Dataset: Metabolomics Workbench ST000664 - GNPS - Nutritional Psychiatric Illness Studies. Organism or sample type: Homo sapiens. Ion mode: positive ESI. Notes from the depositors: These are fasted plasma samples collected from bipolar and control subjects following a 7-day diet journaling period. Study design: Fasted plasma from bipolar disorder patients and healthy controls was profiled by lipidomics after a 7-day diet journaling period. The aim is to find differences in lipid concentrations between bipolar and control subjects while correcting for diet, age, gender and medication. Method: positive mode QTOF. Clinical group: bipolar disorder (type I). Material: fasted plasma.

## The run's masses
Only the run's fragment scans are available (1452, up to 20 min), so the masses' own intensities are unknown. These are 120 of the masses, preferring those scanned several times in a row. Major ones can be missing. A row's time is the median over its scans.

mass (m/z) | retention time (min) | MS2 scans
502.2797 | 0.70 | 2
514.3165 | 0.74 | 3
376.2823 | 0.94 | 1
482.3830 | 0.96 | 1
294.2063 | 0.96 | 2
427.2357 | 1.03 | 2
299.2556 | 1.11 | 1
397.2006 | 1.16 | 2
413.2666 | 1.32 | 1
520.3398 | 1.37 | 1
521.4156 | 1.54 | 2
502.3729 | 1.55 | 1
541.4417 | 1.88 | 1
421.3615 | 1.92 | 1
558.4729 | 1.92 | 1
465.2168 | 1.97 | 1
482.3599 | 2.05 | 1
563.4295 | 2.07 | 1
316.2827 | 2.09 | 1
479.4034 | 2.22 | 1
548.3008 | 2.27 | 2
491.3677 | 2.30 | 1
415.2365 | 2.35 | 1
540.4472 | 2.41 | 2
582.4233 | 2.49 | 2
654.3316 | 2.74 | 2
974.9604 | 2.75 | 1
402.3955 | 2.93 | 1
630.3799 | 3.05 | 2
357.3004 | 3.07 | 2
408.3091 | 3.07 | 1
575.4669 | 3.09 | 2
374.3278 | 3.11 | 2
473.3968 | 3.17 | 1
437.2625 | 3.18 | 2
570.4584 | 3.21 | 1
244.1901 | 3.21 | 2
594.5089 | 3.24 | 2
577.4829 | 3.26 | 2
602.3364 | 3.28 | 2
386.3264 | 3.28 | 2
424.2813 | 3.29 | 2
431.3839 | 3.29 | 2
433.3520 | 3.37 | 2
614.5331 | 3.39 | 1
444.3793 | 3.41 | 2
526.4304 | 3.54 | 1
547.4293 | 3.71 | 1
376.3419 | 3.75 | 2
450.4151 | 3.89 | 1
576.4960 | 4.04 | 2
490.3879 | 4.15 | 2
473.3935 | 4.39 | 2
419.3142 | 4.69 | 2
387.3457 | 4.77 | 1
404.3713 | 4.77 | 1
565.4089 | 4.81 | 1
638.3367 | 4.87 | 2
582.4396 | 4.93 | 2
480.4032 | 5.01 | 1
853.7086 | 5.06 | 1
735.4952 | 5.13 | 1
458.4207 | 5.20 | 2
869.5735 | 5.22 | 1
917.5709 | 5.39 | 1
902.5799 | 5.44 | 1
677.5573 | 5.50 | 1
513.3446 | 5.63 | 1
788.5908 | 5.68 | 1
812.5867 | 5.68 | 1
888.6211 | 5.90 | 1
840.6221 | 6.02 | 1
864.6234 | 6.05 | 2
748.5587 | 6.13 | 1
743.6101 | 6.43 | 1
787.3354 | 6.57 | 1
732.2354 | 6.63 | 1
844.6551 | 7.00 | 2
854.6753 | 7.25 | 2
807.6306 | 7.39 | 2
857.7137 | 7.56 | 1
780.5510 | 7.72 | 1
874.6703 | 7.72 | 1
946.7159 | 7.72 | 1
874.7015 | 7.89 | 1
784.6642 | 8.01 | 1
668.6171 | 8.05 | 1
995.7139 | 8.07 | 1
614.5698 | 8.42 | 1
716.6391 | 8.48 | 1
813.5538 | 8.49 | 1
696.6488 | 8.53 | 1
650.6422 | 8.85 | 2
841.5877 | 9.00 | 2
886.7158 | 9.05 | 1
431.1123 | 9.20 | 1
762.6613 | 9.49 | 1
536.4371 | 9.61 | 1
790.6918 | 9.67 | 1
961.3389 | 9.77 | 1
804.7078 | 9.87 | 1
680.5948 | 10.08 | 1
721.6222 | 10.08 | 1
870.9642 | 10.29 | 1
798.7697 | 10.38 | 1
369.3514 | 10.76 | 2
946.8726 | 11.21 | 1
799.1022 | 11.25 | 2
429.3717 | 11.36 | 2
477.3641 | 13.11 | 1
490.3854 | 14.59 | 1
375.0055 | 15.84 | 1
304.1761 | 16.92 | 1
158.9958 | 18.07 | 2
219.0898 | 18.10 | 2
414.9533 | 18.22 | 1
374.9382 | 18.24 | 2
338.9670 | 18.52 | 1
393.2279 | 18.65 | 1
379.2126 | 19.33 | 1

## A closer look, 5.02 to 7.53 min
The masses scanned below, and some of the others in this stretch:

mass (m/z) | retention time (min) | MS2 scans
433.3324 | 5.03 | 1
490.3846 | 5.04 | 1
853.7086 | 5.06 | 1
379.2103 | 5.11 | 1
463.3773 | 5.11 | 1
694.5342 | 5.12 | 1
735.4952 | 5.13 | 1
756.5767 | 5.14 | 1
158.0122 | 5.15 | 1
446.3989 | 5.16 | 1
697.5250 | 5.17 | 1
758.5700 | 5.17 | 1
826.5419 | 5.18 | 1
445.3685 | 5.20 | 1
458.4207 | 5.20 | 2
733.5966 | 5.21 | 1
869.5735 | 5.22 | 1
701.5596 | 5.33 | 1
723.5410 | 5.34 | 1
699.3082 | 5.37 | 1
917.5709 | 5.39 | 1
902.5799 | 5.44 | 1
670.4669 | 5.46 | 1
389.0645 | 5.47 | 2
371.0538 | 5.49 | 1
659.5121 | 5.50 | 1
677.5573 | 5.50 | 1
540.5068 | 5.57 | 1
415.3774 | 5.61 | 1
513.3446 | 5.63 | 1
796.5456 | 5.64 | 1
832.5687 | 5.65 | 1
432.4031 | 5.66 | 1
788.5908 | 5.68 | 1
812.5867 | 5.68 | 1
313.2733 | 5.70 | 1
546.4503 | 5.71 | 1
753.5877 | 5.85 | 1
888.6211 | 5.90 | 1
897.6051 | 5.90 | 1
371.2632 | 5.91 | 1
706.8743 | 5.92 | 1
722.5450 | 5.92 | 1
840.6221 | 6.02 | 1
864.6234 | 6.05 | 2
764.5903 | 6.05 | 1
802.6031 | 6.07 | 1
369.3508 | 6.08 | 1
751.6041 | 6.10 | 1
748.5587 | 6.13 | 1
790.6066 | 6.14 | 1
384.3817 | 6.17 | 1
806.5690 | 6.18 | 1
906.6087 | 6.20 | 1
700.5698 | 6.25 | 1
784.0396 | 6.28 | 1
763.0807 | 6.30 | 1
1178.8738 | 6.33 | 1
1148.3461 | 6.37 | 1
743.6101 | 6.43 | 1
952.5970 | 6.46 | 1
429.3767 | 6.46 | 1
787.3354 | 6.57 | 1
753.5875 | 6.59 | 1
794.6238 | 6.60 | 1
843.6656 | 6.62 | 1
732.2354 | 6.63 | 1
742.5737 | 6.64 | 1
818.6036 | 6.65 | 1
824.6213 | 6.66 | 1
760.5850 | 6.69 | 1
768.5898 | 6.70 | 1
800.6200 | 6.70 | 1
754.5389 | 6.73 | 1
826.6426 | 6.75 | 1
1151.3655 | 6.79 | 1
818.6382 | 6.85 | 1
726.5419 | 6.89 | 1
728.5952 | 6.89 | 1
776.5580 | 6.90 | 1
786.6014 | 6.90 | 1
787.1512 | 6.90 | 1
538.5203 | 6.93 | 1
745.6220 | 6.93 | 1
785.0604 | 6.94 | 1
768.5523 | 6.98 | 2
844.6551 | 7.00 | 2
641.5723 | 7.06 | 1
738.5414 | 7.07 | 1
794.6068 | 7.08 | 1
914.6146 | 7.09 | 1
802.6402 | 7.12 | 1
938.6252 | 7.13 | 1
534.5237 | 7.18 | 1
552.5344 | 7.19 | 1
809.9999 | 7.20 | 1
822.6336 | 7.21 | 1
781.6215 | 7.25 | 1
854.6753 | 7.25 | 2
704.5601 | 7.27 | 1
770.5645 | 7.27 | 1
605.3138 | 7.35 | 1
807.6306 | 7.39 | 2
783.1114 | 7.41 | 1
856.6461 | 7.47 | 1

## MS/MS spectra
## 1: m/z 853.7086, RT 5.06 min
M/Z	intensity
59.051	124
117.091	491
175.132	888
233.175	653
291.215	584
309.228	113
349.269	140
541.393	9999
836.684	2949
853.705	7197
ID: Tentative composition C58H93O4+. This ion alone may not settle the call.

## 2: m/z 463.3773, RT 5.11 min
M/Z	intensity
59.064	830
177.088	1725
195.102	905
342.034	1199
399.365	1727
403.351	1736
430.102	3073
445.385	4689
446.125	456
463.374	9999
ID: Composition C27H52NaO4+; not identified further. This ion alone may not settle the call.

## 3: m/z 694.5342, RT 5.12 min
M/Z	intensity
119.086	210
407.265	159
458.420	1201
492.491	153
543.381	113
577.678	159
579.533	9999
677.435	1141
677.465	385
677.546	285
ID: Tentative composition C37H77NO8P+.

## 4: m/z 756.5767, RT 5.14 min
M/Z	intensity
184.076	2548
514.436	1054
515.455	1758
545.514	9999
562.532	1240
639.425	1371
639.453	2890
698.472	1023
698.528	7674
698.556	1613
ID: Tentative composition C46H78NO7+. Confidence 0.80.
Peaks:
  m/z 184.076 C12H10NO+
  m/z 545.514 C33H69O5+
  m/z 639.453 C39H61NO6+•

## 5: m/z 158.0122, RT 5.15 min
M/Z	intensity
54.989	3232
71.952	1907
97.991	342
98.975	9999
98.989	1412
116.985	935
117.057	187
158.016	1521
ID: Reads as inorganic or metal-containing ion. Confidence 0.80.

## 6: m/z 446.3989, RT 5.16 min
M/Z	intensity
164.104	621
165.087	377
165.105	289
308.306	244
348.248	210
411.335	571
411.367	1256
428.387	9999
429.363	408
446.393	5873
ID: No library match. Tentative formulas, best first: C29H52NO2+, score 0.93. If right, neutral C29H51NO2, [M+H]+.

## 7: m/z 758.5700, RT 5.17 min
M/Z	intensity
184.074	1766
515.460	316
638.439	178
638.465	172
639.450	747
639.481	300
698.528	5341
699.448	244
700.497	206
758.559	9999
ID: Lipid PC 34:2 (C42H80NO8P, [M+H]+); chains and positions are not fixed. Confidence 0.94.
Peaks:
  m/z 184.074 C5H15NO4P+
  m/z 515.460 C31H64O3P+
  m/z 698.528 C40H75O7P+•

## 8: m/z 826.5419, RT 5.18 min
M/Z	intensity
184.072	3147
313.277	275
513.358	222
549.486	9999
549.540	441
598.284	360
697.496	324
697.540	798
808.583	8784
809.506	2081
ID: Composition C41H81NO13P+; not identified further. Confidence 1.00. Likely class: Glycerophospholipids.
Peaks:
  m/z 549.486 C35H65O4+
  m/z 549.540 C40H69+
  m/z 697.540 C37H78O9P+

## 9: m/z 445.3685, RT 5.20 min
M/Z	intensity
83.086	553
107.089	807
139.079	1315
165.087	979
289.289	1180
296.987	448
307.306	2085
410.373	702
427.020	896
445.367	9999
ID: Composition C29H49O3+; not identified further. This scan alone may not settle the call.

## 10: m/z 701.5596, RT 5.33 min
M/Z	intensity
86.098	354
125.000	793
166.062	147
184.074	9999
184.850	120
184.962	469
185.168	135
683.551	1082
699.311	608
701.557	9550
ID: Level 3: SM 34:2;O2 | C39H77N2O6P | [M+H]+.
Peaks:
  m/z 125.000 C2H6O4P+
  m/z 184.074 C5H15NO4P+
  m/z 683.551 C39H76N2O5P+ (loss of H2O)
  m/z 701.557 C39H78N2O6P+ (precursor)

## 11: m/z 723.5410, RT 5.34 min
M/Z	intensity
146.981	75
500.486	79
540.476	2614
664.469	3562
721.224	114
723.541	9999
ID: Comes out with scan 10, and together they fit one molecule, C39H77N2O6P, as [M+H]+ there and [M+Na]+ here. A weak lead: SM 34:2;O2, C39H77N2O6P, [M+Na]+. Confidence 0.55.
Peaks:
  m/z 664.469 C36H68NNaO6P+ (loss of C3H9N)
  m/z 723.541 C39H77N2NaO6P+ (precursor)

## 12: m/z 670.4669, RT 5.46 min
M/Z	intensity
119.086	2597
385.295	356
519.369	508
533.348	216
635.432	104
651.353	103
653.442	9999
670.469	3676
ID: Ion C40H64NO7+, likely [M+NH4]+ of C40H60O7; structure open. This scan alone may not settle the call. Confidence 0.74.
Peaks:
  m/z 119.086 C9H11+
  m/z 519.369 C31H51O6+
  m/z 653.442 C40H61O7+ (loss of NH3)
  m/z 670.469 C40H64NO7+ (precursor)

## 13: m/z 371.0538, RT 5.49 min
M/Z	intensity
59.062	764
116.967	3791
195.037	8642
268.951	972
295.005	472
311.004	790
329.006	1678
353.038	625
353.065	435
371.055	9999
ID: Reads as metal adduct ion. Confidence 0.78.

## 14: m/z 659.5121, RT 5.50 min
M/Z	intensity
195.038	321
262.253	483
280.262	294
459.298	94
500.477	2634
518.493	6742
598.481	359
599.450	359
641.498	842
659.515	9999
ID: A weak lead: PE-Cer 34:2;O2, C36H71N2O6P, [M+H]+. Confidence 0.52.
Peaks:
  m/z 262.253 C18H32N+
  m/z 280.262 C18H34NO+
  m/z 518.493 C34H64NO2+
  m/z 659.515 C36H72N2O6P+ (precursor)

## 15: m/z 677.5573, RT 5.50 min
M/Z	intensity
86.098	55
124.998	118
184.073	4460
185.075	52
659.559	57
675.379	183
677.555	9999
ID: sphingomyelin; SM 32:0;O2; C37H77N2O6P; [M+H]+. Only the total of carbons and double bonds is known.
Peaks:
  m/z 184.073 C5H15NO4P+
  m/z 677.555 C37H78N2O6P+ (precursor)

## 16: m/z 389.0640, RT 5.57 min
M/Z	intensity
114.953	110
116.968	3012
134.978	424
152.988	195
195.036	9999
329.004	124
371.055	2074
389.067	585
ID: Possibly a dimer of the ion at 195.036. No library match. Tentative formulas, best first: C17H17F2KN2O2P+, score 0.20. Mass differences fit H2O to 371.055.

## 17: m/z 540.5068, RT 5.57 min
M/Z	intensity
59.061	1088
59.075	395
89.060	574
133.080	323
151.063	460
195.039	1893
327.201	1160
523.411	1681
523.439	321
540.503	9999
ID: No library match. No formula scored well. Small ions: 89.060 C4H9O2+, 59.061 C2H7N2+.

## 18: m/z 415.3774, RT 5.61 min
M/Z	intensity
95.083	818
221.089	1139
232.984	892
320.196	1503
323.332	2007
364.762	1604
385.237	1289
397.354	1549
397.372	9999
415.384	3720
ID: Composition C25H51O4+; not identified further. This scan alone may not settle the call.

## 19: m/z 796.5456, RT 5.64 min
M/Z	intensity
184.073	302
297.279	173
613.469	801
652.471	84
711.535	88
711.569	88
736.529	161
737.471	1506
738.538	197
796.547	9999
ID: Likely the lipid PC 34:2;O (C42H80NO9P, [M+Na]+). This scan alone may not settle the call. Confidence 0.89.
Peaks:
  m/z 297.279 C19H37O2+
  m/z 737.471 C39H71NaO9P+ (loss of C3H9N)
  m/z 738.538 C40H78NNaO7P+ (loss of C2H2O2)
  m/z 796.547 C42H80NNaO9P+ (precursor)

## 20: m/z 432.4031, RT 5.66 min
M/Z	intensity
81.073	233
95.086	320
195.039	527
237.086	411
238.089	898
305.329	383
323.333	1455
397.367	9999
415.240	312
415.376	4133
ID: A weak lead: MG 22:0, C25H50O4, [M+NH4]+. Confidence 0.65.
Peaks:
  m/z 323.333 C22H43O+
  m/z 397.367 C25H49O3+ (loss of H2O + NH3)
  m/z 415.376 C25H51O4+ (loss of NH3)

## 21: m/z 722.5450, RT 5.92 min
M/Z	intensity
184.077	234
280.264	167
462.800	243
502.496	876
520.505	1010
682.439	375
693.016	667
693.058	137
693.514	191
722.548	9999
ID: Composition C40H78NNaO6P+; not identified further. This ion alone may not settle the call. Confidence 0.96.
Peaks:
  m/z 184.077 C12H10NO+
  m/z 280.264 C18H34NO+
  m/z 502.496 C32H65NNaO+
  m/z 722.548 C40H78NNaO6P+ (precursor)

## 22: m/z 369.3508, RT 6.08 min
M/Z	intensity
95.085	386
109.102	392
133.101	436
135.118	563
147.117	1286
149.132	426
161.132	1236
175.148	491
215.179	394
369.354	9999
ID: Tentatively Cholesterol, CC(C)CCCC(C)C1CCC2C3CC=C4CC(O)CCC4(C)C3CCC12C (C27H46O, [M+H-H2O]+). Confidence 0.61. Likely class: Steroids and steroid derivatives.
Peaks:
  m/z 95.085 C7H11+
  m/z 133.101 C10H13+
  m/z 147.117 C11H15+
  m/z 149.132 C11H17+
  m/z 161.132 C12H17+
  m/z 175.148 C13H19+
  m/z 215.179 C16H23+
  m/z 369.354 C27H45+ (precursor)
Candidates for C27H46O [M+H-H2O]+, with the chance of each:
  Cholesterol, CC(C)CCCC(C)C1CCC2C3CC=C4CC(O)CCC4(C)C3CCC12C (0.61)
  other (0.39)

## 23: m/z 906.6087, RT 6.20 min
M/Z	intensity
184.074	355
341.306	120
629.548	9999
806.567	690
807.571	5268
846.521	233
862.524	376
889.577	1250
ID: Composition C47H89NO13P+; not identified further. Confidence 1.00. Likely class: Glycerophospholipids.
Peaks:
  m/z 629.548 C41H73O4+
  m/z 889.577 C47H86O13P+ (loss of NH3)

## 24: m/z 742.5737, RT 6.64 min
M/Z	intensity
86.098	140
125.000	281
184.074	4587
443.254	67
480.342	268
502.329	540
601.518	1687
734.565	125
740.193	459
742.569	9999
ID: ether phosphatidylcholine; PC O-34:3; C42H80NO7P; [M+H]+.
Peaks:
  m/z 125.000 C2H6O4P+
  m/z 184.074 C5H15NO4P+
  m/z 502.329 C26H49NO6P+
  m/z 601.518 C39H69O4+
  m/z 742.569 C42H81NO7P+ (precursor)

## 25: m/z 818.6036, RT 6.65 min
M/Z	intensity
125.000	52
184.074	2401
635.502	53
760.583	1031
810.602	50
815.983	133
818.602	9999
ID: [M+H]+ of PC O-40:7, C48H84NO7P (rule-based lipid annotation).
Peaks:
  m/z 184.074 C5H15NO4P+
  m/z 760.583 C46H81O6P+•
  m/z 818.602 C48H85NO7P+ (precursor)

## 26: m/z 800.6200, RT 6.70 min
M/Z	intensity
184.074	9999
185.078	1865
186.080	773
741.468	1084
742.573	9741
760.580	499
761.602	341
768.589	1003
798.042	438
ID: Level 4: C45H87NO8P+.
Peaks:
  m/z 184.074 C5H15NO4P+
  m/z 742.573 C42H81NO7P+ (loss of C3H6O)
  m/z 768.589 C44H83NO7P+ (loss of CH4O)

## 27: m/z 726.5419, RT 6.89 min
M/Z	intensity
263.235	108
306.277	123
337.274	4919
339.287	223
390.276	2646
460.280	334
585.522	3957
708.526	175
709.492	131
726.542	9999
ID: Lipid PE O-36:4 (C41H76NO7P, [M+H]+); chains and positions are not fixed. Confidence 0.99.
Peaks:
  m/z 337.274 C21H37O3+
  m/z 390.276 C20H41NO4P+
  m/z 585.522 C39H69O3+
  m/z 726.542 C41H77NO7P+ (precursor)

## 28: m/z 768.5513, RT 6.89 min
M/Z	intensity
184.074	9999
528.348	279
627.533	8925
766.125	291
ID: Composition C43H79NO8P+; not identified further. Confidence 0.93. Likely class: Glycerophospholipids.
Peaks:
  m/z 184.074 C5H15NO4P+
  m/z 627.533 C41H71O4+

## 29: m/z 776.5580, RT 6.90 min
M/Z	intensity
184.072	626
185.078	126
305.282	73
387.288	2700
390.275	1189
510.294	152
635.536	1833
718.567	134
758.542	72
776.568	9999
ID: Composition C45H79NO7P+; not identified further. Confidence 0.99. Likely class: Glycerophospholipids.
Peaks:
  m/z 387.288 C25H39O3+
  m/z 390.275 C20H41NO4P+
  m/z 776.568 C45H79NO7P+ (precursor)

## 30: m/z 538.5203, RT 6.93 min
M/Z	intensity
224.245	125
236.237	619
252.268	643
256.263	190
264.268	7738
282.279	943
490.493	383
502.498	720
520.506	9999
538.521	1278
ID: ceramide; Cer 18:1;O2/16:0; C34H67NO3; [M+H]+. Double-bond positions are not determined.
Peaks:
  m/z 236.237 C16H30N+
  m/z 252.268 C17H34N+
  m/z 264.268 C18H34N+
  m/z 282.279 C18H36NO+
  m/z 502.498 C34H64NO+ (loss of 2 H2O)
  m/z 538.521 C34H68NO3+ (precursor)

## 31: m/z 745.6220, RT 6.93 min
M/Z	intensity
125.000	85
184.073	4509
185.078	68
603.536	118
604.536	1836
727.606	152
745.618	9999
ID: sphingomyelin; SM 37:1;O2; C42H85N2O6P; [M+H]+.
Peaks:
  m/z 184.073 C5H15NO4P+
  m/z 745.618 C42H86N2O6P+ (precursor)

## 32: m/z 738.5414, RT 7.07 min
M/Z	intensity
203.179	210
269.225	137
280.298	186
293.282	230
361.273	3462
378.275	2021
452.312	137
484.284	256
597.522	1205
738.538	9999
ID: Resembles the [M+H]+ spectrum of PE O-36:5 (m/z 724.5276); the precursor differs by +CH2. 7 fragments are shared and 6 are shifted. That gives C42H76NO7P ([M+H]+). Likely change: one more CH2 (methylated form or homolog). The link is tentative.
Peaks:
  m/z 203.179 C15H23+
  m/z 269.225 C20H29+
  m/z 361.273 C23H37O3+
  m/z 378.275 C23H38O4+•
  m/z 452.312 C22H47NO6P+
  m/z 484.284 C25H43NO6P+
  m/z 597.522 C40H69O3+
  m/z 738.538 C42H77NO7P+ (precursor)

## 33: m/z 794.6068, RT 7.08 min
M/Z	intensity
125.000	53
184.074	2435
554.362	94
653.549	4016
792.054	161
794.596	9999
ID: Level 3: PC O-38:5 | C46H84NO7P | [M+H]+.
Peaks:
  m/z 184.074 C5H15NO4P+

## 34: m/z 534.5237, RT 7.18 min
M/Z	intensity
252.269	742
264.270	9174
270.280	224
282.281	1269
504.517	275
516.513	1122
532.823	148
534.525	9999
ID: Composition C35H68NO2+; not identified further. Confidence 1.00. Likely class: Sphingolipids.
Peaks:
  m/z 252.269 C17H34N+
  m/z 264.270 C18H34N+
  m/z 282.281 C18H36NO+
  m/z 516.513 C35H66NO+ (loss of H2O)
  m/z 534.525 C35H68NO2+ (precursor)

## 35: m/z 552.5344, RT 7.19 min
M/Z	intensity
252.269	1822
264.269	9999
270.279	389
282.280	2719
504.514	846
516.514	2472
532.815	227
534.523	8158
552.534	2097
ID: Cer 18:1;O2/17:0, C35H69NO3, [M+H]+; ceramide by its class-specific fragments. Double-bond positions are not determined.
Peaks:
  m/z 252.269 C17H34N+
  m/z 264.269 C18H34N+
  m/z 282.280 C18H36NO+
  m/z 504.514 C34H66NO+ (loss of CH4O2)
  m/z 516.514 C35H66NO+ (loss of 2 H2O)
  m/z 534.523 C35H68NO2+ (loss of H2O)
  m/z 552.534 C35H70NO3+ (precursor)

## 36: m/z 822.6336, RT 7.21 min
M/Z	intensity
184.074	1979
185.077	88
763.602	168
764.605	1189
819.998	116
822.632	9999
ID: Lipid: PC O-40:5 (C48H88NO7P, [M+H]+).
Peaks:
  m/z 184.074 C5H15NO4P+
  m/z 763.602 C46H84O6P+ (loss of C2H5NO)
  m/z 764.605 C46H85O6P+•
  m/z 822.632 C48H89NO7P+ (precursor)

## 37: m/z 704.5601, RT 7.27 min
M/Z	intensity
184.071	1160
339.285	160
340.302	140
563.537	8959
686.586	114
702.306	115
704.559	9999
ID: Composition C39H79NO7P+; not identified further. Confidence 0.93. Likely class: Glycerophospholipids. This scan alone may not settle the call.
Peaks:
  m/z 563.537 C37H71O3+
  m/z 704.559 C39H79NO7P+ (precursor)

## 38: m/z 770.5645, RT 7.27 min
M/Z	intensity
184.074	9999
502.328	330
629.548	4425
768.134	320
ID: Composition C43H81NO8P+; not identified further. Confidence 0.97. Likely class: Glycerophospholipids.
Peaks:
  m/z 184.074 C5H15NO4P+
  m/z 629.548 C41H73O4+

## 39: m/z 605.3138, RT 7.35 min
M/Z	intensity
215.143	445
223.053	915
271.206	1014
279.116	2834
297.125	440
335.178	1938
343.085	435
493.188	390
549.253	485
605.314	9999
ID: C33H50O6P2, [M+H]+: Bis (2,4-di-tert-butylphenyl) pentaerythritol diphosphite or an isomer (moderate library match). CC(C)(C)c1ccc(OP2OCC3(CO2)COP(Oc2ccc(C(C)(C)C)cc2C(C)(C)C)OC3)c(C(C)(C)C)c1.
Peaks:
  m/z 215.143 C15H19O+
  m/z 223.053 C11H12O3P+
  m/z 271.206 C19H27O+
  m/z 279.116 C15H20O3P+
  m/z 335.178 C19H28O3P+
  m/z 605.314 C33H51O6P2+ (precursor)

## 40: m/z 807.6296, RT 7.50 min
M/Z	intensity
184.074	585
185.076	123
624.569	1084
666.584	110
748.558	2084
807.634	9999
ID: Lipid SM 40:2;O2 (C45H89N2O6P, [M+Na]+); chains and positions are not fixed. Confidence 0.99.
Peaks:
  m/z 748.558 C42H80NNaO6P+ (loss of C3H9N)
  m/z 807.634 C45H89N2NaO6P+ (precursor)

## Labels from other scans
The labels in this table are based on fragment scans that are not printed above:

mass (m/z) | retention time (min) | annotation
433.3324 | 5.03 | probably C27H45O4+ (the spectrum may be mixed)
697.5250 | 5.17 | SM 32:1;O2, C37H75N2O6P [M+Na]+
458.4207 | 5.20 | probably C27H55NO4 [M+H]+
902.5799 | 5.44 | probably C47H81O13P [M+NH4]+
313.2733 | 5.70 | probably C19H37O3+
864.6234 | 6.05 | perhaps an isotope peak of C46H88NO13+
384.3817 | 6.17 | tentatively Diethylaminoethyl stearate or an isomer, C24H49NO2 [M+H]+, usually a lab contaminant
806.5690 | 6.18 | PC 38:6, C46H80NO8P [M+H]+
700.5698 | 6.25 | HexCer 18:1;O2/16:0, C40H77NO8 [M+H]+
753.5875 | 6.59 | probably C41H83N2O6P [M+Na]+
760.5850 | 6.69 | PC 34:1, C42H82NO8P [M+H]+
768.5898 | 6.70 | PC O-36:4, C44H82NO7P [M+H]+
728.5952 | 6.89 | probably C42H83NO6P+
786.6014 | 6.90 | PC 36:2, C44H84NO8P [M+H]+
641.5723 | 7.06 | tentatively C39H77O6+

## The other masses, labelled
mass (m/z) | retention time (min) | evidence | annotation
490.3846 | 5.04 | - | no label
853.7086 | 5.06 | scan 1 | tentatively C58H93O4+
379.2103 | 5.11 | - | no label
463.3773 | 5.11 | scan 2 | probably C27H52NaO4+
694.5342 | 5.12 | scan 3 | tentatively C37H77NO8P+
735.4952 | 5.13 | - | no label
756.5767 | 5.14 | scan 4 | tentatively C46H78NO7+
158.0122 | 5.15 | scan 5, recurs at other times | probably an inorganic or metal-containing ion (perhaps background, or a peak's tail)
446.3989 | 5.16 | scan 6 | no label
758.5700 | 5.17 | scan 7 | PC 34:2, C42H80NO8P [M+H]+
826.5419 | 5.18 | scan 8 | C41H81NO13P+
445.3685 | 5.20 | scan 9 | probably C29H49O3+
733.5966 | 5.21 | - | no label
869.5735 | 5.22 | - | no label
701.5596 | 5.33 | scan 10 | SM 34:2;O2, C39H77N2O6P [M+H]+
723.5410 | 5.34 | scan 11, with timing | probably [M+Na]+ of the molecule that gives 701.5596 (SM 34:2;O2)
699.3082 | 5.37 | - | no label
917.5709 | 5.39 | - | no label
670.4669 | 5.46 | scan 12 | probably C40H60O7 [M+NH4]+
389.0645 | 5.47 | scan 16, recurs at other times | no label (perhaps background, or a peak's tail)
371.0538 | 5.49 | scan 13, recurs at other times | probably a metal adduct ion (perhaps background, or a peak's tail)
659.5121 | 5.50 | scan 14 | tentatively PE-Cer 34:2;O2, C36H71N2O6P [M+H]+
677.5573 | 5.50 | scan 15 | SM 32:0;O2, C37H77N2O6P [M+H]+
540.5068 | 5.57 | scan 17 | no label
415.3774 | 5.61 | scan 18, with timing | probably [M+H]+ of the molecule that gives 432.4031 (tentatively MG 22:0)
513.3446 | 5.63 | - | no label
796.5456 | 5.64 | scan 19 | likely PC 34:2;O, C42H80NO9P [M+Na]+
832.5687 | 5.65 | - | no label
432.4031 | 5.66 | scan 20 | tentatively MG 22:0, C25H50O4 [M+NH4]+
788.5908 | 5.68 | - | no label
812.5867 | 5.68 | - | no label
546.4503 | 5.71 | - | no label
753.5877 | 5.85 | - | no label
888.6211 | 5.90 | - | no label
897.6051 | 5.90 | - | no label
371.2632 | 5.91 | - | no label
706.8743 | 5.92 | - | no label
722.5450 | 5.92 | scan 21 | probably C40H78NNaO6P+
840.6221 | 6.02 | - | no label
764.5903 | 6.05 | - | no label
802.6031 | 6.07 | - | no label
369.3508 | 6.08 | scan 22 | tentatively Cholesterol, C27H46O [M+H-H2O]+
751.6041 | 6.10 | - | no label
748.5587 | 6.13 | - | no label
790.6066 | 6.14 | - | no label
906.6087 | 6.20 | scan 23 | C47H89NO13P+
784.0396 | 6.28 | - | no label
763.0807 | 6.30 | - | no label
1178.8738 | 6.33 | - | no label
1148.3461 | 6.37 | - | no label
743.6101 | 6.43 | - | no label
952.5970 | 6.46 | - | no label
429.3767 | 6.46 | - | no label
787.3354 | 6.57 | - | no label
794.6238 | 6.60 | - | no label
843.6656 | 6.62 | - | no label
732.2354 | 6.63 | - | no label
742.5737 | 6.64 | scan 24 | PC O-34:3, C42H80NO7P [M+H]+
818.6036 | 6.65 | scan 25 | PC O-40:7, C48H84NO7P [M+H]+
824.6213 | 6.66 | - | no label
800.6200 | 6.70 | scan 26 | C45H87NO8P+
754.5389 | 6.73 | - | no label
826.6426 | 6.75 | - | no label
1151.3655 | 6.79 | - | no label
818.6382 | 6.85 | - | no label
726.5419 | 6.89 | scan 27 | PE O-36:4, C41H76NO7P [M+H]+
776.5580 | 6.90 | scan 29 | C45H79NO7P+
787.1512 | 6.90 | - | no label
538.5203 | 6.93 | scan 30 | Cer 18:1;O2/16:0, C34H67NO3 [M+H]+
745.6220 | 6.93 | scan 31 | SM 37:1;O2, C42H85N2O6P [M+H]+
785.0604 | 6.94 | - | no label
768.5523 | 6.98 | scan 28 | C43H79NO8P+
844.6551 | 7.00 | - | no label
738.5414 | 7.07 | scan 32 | probably C42H76NO7P [M+H]+
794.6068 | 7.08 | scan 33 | PC O-38:5, C46H84NO7P [M+H]+
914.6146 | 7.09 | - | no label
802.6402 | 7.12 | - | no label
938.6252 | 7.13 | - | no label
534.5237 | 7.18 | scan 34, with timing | probably [M+H-H2O]+ of the molecule that gives 552.5344 (Cer 18:1;O2/17:0)
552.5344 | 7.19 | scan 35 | Cer 18:1;O2/17:0, C35H69NO3 [M+H]+
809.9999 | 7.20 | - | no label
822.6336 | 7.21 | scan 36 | PC O-40:5, C48H88NO7P [M+H]+
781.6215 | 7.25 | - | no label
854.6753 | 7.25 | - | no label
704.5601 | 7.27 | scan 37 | probably C39H79NO7P+
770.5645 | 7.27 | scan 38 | C43H81NO8P+
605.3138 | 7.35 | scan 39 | tentatively Bis (2,4-di-tert-butylphenyl) pentaerythritol diphosphite or an isomer, C33H50O6P2 [M+H]+, usually a lab contaminant
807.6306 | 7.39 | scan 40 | SM 40:2;O2, C45H89N2O6P [M+Na]+
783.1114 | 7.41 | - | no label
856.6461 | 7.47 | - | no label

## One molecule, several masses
- At 5.33 min, 2 masses probably come from one molecule, SM 34:2;O2 (C39H77N2O6P): 701.5596 [M+H]+ and 723.5410 [M+Na]+.
- At 5.66 min, 2 masses probably come from one molecule, tentatively MG 22:0 (C25H50O4): 432.4031 [M+NH4]+ and 415.3774 [M+H]+.
- At 7.19 min, 2 masses probably come from one molecule, Cer 18:1;O2/17:0 (C35H69NO3): 552.5344 [M+H]+ and 534.5237 [M+H-H2O]+.